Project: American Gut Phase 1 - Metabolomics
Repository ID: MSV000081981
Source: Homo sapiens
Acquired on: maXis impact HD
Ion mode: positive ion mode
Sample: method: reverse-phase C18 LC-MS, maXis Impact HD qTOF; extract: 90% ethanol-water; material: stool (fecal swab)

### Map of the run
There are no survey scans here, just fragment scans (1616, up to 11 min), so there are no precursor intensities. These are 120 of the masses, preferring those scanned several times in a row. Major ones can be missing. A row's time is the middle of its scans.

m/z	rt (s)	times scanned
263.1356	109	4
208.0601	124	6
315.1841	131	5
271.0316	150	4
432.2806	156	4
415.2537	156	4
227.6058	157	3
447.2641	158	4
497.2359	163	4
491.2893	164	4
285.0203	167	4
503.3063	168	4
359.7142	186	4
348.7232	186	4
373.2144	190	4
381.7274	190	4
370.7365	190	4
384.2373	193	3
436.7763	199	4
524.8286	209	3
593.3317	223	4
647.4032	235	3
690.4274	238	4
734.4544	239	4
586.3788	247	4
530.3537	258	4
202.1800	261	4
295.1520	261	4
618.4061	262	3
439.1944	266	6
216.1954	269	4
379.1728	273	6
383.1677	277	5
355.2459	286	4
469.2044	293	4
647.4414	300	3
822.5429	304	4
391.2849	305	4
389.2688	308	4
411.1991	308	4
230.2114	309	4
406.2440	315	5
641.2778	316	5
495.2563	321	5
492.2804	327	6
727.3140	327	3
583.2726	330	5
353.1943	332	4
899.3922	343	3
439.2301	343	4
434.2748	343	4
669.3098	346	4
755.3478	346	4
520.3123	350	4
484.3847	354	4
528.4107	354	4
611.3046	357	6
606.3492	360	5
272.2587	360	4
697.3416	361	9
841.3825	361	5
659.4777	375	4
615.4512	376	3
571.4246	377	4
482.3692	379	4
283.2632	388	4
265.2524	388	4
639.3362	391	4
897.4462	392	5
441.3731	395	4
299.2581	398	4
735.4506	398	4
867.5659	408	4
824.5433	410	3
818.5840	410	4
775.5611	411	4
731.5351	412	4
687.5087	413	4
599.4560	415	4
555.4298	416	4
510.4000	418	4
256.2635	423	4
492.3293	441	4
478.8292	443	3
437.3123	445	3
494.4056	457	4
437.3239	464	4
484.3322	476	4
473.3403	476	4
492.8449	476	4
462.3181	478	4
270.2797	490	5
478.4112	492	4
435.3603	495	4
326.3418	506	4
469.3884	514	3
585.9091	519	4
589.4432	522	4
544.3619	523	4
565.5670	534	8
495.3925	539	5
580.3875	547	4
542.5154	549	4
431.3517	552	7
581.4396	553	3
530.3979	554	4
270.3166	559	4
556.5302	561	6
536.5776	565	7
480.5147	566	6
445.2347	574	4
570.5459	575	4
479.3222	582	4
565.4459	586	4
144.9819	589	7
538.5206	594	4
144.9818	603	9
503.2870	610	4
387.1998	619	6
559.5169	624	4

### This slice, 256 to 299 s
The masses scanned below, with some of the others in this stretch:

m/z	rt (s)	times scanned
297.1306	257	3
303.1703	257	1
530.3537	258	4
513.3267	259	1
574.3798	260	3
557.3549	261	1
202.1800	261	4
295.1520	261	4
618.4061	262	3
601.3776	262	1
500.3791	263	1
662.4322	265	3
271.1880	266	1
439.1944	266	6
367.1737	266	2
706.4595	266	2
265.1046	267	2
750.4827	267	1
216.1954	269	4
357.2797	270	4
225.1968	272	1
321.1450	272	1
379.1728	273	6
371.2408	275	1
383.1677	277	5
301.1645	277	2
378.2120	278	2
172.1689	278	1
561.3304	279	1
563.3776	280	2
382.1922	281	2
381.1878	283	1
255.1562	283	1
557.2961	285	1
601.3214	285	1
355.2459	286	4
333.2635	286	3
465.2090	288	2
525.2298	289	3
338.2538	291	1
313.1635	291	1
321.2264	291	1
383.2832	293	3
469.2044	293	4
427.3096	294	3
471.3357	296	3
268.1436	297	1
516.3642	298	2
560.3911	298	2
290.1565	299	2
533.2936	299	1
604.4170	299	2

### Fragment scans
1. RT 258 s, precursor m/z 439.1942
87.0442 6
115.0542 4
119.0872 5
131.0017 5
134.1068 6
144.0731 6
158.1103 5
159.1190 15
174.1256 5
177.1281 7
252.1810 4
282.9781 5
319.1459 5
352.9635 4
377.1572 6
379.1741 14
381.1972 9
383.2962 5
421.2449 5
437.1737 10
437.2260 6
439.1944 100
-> Ion formula probably C20H32NaO9+. A better scan would help confirm this.

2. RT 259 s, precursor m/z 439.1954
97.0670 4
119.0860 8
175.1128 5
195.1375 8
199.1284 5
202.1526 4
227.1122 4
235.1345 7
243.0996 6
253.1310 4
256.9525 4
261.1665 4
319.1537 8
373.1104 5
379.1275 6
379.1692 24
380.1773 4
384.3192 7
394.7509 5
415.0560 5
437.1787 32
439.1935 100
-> Ion formula probably C20H32NaO9+. A better scan would help confirm this.

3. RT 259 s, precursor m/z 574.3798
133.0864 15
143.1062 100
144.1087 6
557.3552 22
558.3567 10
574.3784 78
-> [M+NH4]+ of C26H52O12; best candidate, uncertain: CCCCCC(=O)OCCOCCOCCOCCOCCOCCOCCOCCOCCOCCO. Estimated probability 0.68. Likely class: Fatty Acyls.
Structure candidates for C26H52O12 [M+NH4]+, most likely first:
CCCCCC(=O)OCCOCCOCCOCCOCCOCCOCCOCCOCCOCCO, p=68%
CCC(C)(C)C(=O)OCCOCCOCCOCCOCCOCCOCCOCCOCCOCCO, p=4%
other, p=28%
Assigned peaks:
574.3784 = C26H56NO12+ precursor
557.3552 = C26H53O12+ (NH3 lost)
143.1062 = C8H15O2+
133.0864 = C6H13O3+

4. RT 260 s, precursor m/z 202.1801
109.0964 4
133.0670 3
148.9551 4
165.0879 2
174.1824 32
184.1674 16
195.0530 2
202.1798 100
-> Composition C11H24NO2+; not identified further. A better scan would help confirm this.

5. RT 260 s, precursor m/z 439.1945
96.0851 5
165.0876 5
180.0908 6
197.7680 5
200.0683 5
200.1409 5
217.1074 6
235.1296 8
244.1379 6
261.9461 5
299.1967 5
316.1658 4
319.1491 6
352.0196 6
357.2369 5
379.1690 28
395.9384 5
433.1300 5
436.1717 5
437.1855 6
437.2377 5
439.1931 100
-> Ion formula probably C20H32NaO9+. A better scan would help confirm this.

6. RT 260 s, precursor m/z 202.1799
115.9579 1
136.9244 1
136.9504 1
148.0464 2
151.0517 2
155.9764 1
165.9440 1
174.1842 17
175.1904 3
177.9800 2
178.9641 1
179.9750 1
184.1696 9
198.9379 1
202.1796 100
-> Likely formula C11H23NO2 ([M+H]+, ion C11H24NO2+). A better scan would help confirm this. Estimated probability 0.88.
Assigned peaks:
202.1796 = C11H24NO2+ precursor
184.1696 = C11H22NO+ (H2O lost)
174.1842 = C10H24NO+ (CO lost)

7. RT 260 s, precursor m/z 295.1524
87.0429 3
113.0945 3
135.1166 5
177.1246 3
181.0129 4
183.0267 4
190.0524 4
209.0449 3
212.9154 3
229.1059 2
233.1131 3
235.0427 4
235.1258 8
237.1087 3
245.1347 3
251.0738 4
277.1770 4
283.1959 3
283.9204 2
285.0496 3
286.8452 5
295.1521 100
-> Composition C14H24NaO5+; not identified further. A better scan would help confirm this.

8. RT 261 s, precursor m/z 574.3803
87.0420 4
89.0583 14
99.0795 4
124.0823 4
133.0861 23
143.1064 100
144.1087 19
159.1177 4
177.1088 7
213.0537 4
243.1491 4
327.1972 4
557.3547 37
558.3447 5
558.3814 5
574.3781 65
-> [M+NH4]+ of C26H52O12; best candidate, uncertain: CCCCCC(=O)OCCOCCOCCOCCOCCOCCOCCOCCOCCOCCO. Estimated probability 0.66. Likely class: Fatty Acyls.
Structure candidates for C26H52O12 [M+NH4]+, most likely first:
CCCCCC(=O)OCCOCCOCCOCCOCCOCCOCCOCCOCCOCCO, p=66%
CCC(C)(C)C(=O)OCCOCCOCCOCCOCCOCCOCCOCCOCCOCCO, p=4%
other, p=30%
Assigned peaks:
574.3781 = C26H56NO12+ precursor
558.3447 = C25H52NO12+ (CH4 lost)
557.3547 = C26H53O12+ (NH3 lost)
213.0537 = C13H9O3+
143.1064 = C8H15O2+
133.0861 = C6H13O3+
99.0795 = C6H11O+

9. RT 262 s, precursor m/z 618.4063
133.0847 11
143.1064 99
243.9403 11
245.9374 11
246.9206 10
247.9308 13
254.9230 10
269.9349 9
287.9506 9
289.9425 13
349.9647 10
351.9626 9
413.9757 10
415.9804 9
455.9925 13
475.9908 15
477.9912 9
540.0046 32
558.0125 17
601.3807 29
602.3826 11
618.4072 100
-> Likely formula C28H56O13 ([M+NH4]+, ion C28H60NO13+). Estimated probability 0.97.
Structure candidates for C28H56O13 [M+NH4]+, most likely first:
CCCCCC(=O)OCCOCCOCCOCCOCCOCCOCCOCCOCCOCCOCCO, p=50%
CCC(C)(C)C(=O)OCCOCCOCCOCCOCCOCCOCCOCCOCCOCCOCCO, p=10%
other, p=40%
Assigned peaks:
618.4072 = C28H60NO13+ precursor
601.3807 = C28H57O13+ (NH3 lost)
143.1064 = C8H15O2+
133.0847 = C6H13O3+

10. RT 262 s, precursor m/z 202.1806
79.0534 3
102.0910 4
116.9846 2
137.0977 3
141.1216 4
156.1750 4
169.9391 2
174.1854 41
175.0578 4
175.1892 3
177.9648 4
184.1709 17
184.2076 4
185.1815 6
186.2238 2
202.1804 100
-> Likely formula C11H23NO2 ([M+H]+, ion C11H24NO2+). A better scan would help confirm this. Estimated probability 0.90.
Assigned peaks:
202.1804 = C11H24NO2+ precursor
174.1854 = C10H24NO+ (CO lost)
156.1750 = C10H22N+ (CH2O2 lost)
102.0910 = C5H12NO+ (C6H12O lost)
79.0534 = C6H7+

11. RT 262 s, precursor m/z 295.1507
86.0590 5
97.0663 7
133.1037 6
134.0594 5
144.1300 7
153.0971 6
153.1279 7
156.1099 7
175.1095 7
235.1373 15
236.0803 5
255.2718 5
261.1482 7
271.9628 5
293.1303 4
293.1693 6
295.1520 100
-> Ion formula probably C14H24NaO5+. A better scan would help confirm this.

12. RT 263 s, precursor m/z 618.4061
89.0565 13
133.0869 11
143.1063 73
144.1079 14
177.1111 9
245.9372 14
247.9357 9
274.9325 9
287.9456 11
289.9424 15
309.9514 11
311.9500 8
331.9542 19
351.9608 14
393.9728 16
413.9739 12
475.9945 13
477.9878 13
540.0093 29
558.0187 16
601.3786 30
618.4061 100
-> Likely formula C28H56O13 ([M+NH4]+, ion C28H60NO13+).

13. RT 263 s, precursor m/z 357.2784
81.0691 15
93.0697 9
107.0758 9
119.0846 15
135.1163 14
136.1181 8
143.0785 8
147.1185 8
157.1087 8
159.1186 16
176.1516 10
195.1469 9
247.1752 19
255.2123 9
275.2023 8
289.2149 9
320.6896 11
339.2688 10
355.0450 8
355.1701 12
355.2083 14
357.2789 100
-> Ion formula probably C24H37O2+.

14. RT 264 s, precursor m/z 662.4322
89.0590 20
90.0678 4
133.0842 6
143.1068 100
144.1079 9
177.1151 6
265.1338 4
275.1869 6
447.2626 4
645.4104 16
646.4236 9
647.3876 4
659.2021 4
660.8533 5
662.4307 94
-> Composition C30H64NO14+; not identified further. Estimated probability 0.94.
Assigned peaks:
662.4307 = C30H64NO14+ precursor
143.1068 = C8H15O2+
89.0590 = C4H9O2+

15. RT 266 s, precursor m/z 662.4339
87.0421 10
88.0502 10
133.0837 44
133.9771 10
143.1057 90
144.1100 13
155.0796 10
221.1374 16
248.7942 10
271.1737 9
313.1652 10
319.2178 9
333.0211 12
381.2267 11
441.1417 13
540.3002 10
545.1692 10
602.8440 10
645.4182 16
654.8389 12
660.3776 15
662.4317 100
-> Composition C30H64NO14+; not identified further. A better scan would help confirm this.

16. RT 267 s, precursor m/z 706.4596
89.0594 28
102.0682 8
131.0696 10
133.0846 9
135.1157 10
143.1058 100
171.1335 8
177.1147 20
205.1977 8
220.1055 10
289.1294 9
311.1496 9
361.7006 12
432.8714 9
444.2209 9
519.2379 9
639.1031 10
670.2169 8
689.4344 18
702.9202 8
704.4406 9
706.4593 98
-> Ion formula probably C32H68NO15+. A better scan would help confirm this. Estimated probability 0.81.
Assigned peaks:
706.4593 = C32H68NO15+ precursor
689.4344 = C32H65O15+ (NH3 lost)
311.1496 = C16H23O6+
177.1147 = C11H15NO+•
143.1058 = C8H15O2+
135.1157 = C10H15+
131.0696 = C6H11O3+
89.0594 = C4H9O2+

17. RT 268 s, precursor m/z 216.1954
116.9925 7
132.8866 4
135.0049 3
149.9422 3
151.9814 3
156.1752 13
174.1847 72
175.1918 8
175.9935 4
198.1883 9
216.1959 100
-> Likely formula C12H25NO2 ([M+H]+, ion C12H26NO2+). A better scan would help confirm this. Estimated probability 0.91.
Structure candidates for C12H25NO2 [M+H]+, most likely first:
CC(=O)NCCCCCCCCCCO (in silico), p=9%
CCCCCCCCN(CCO)C(C)=O (in silico), p=5%
other, p=86%
Assigned peaks:
216.1959 = C12H26NO2+ precursor
174.1847 = C10H24NO+ (C2H2O lost)
156.1752 = C10H22N+ (C2H4O2 lost)

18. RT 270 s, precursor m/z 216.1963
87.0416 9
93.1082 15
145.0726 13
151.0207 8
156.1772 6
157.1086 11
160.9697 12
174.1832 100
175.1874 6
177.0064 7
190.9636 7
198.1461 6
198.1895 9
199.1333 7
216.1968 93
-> Composition C12H26NO2+; not identified further. A better scan would help confirm this. Some main peaks are unassigned, so the spectrum may be mixed.

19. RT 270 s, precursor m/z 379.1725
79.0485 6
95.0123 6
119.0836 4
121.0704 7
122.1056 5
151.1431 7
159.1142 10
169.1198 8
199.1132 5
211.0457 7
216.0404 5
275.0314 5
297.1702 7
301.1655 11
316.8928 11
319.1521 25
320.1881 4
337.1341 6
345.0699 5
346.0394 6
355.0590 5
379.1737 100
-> Ion formula probably C18H28NaO7+.

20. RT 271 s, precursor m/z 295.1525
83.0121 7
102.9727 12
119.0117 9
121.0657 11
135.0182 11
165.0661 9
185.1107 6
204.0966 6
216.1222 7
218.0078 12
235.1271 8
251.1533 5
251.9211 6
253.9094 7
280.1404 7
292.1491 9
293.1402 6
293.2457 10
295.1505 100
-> Ion formula probably C14H24NaO5+. A better scan would help confirm this.

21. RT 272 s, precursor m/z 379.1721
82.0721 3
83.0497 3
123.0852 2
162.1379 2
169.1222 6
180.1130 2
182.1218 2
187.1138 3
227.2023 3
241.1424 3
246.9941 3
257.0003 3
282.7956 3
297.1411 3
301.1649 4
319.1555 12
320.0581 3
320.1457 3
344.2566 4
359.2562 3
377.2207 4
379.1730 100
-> Composition C18H28NaO7+; not identified further. A better scan would help confirm this.

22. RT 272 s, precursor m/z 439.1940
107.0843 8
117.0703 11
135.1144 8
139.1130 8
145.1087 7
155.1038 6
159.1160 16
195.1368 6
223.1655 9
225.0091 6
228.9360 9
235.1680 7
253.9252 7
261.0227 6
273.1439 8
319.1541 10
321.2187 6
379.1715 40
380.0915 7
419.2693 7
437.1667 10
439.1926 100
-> Ion formula probably C20H32NaO9+.

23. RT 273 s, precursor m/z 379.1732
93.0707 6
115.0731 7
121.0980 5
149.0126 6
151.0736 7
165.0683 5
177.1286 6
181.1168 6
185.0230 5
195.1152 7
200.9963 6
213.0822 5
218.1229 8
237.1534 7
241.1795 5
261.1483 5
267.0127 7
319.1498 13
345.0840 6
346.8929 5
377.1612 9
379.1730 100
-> Ion formula probably C20H27O7+. A better scan would help confirm this.

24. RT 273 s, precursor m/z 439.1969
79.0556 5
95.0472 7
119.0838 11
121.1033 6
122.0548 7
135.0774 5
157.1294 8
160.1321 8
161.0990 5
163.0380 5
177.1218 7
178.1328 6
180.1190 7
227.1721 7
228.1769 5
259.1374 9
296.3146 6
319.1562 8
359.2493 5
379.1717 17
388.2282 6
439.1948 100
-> Ion formula probably C20H32NaO9+. A better scan would help confirm this.

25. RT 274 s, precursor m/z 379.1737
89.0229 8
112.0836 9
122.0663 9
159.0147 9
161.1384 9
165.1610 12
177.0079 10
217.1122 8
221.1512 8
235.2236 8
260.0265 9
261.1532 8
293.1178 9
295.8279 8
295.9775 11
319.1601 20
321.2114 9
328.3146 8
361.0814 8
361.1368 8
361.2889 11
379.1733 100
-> Composition C18H28NaO7+; not identified further. A better scan would help confirm this.

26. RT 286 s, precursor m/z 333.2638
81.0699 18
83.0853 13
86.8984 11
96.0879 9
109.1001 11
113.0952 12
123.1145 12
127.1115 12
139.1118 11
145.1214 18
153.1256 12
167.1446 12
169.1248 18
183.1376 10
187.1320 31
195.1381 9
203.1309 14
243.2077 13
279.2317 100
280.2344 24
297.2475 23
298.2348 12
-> Likely formula C18H36O5 ([M+H]+, ion C18H37O5+). Estimated probability 0.93. Likely class: Fatty Acyls.
Structure candidates for C18H36O5 [M+H]+, most likely first:
10,11,12-trihydroxyoctadecanoic acid, CCCCCCC(O)C(O)C(O)CCCCCCCCC(=O)O, p=9%
9,11,12-trihydroxyoctadecanoic acid, CCCCCCC(O)C(O)CC(O)CCCCCCCC(=O)O, p=4%
9,10,12-trihydroxyoctadecanoic acid, CCCCCCC(O)CC(O)C(O)CCCCCCCC(=O)O, p=4%
Isophloionolic acid, O=C(O)CCCCCCCC(O)C(O)CCCCCCCCO, p=3%
other, p=80%
Assigned peaks:
279.2317 = C18H31O2+ (3 H2O lost)
187.1320 = C10H19O3+ (C8H18O2 lost)
183.1376 = C11H19O2+
145.1214 = C8H17O2+ (C10H20O3 lost)
139.1118 = C9H15O+
127.1115 = C8H15O+
113.0952 = C7H13O+
109.1001 = C8H13+
83.0853 = C6H11+
81.0699 = C6H9+

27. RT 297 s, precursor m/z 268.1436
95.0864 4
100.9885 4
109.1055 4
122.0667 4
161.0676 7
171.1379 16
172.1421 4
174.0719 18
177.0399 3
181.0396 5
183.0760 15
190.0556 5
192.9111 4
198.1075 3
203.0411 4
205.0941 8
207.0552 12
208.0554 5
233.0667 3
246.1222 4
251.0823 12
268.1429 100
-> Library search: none. Formula: undetermined.

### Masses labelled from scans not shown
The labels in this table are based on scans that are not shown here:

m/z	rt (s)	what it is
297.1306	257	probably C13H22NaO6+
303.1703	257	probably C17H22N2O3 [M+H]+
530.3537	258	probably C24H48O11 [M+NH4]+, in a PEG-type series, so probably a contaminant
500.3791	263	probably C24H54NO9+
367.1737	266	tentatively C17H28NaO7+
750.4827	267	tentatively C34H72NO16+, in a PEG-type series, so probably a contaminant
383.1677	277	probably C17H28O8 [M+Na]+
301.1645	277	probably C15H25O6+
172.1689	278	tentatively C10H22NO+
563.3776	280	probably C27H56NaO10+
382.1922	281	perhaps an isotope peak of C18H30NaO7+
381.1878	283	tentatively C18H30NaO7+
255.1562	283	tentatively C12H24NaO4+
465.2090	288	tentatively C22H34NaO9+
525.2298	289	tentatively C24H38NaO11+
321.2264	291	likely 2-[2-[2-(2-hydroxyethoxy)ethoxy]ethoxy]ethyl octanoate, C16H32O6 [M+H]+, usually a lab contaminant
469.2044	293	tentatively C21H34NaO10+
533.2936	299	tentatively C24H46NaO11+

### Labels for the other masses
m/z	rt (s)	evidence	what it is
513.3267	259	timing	probably [M+H]+ of the molecule that gives 530.3537 (C24H48O11), in a PEG-type series, so probably a contaminant
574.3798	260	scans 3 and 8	tentatively CCCCCC(=O)OCCOCCOCCOCCOCCOCCOCCOCCOCCOCCO, C26H52O12 [M+NH4]+, usually a lab contaminant
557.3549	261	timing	probably [M+H]+ of the molecule that gives 574.3798 (tentatively CCCCCC(=O)OCCOCCOCCOCCOCCOCCOCCOCCOCCOCCO), usually a lab contaminant
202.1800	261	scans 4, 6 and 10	probably C11H23NO2 [M+H]+
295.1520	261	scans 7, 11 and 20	probably C14H24NaO5+
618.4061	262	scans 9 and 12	probably C28H56O13 [M+NH4]+, in a PEG-type series, so probably a contaminant
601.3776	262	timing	probably [M+H]+ of the molecule that gives 618.4061 (C28H56O13), in a PEG-type series, so probably a contaminant
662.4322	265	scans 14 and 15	C30H64NO14+, in a PEG-type series, so probably a contaminant
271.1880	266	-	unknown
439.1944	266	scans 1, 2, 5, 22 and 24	tentatively C20H32NaO9+
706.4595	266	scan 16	tentatively C32H68NO15+, in a PEG-type series, so probably a contaminant
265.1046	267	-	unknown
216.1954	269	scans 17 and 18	probably C12H25NO2 [M+H]+
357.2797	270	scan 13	tentatively C24H37O2+
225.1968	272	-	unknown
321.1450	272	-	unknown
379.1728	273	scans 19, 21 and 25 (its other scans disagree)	tentatively C18H28NaO7+
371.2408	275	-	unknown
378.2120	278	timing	probably [M+NH4]+ of the molecule that gives 383.1677 (C17H28O8)
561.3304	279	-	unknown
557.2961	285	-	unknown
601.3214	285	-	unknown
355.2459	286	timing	probably [M+Na]+ of the molecule that gives 333.2635 (C18H36O5)
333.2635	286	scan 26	probably C18H36O5 [M+H]+
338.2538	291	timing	probably [M+NH4]+ of the molecule that gives 321.2264 (C16H32O6), usually a lab contaminant
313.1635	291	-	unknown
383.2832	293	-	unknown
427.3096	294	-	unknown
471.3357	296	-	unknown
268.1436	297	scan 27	unknown
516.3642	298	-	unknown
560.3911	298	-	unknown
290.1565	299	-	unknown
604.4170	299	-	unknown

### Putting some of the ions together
- At 258 s, 2 masses probably come from one molecule, C24H48O11, in a PEG-type series, so probably a contaminant: 530.3537 [M+NH4]+ and 513.3267 [M+H]+.
- At 260 s, 2 masses probably come from one molecule, tentatively CCCCCC(=O)OCCOCCOCCOCCOCCOCCOCCOCCOCCOCCO (C26H52O12), usually a lab contaminant: 574.3798 [M+NH4]+ and 557.3549 [M+H]+.
- At 262 s, 2 masses probably come from one molecule, C28H56O13, in a PEG-type series, so probably a contaminant: 618.4061 [M+NH4]+ and 601.3776 [M+H]+.
- At 277 s, 2 masses probably come from one molecule, C17H28O8: 383.1677 [M+Na]+ and 378.2120 [M+NH4]+.
- At 286 s, 2 masses probably come from one molecule, C18H36O5: 333.2635 [M+H]+ and 355.2459 [M+Na]+.
- At 291 s, 2 masses probably come from one molecule, likely 2-[2-[2-(2-hydroxyethoxy)ethoxy]ethoxy]ethyl octanoate (C16H32O6), usually a lab contaminant: 321.2264 [M+H]+ and 338.2538 [M+NH4]+.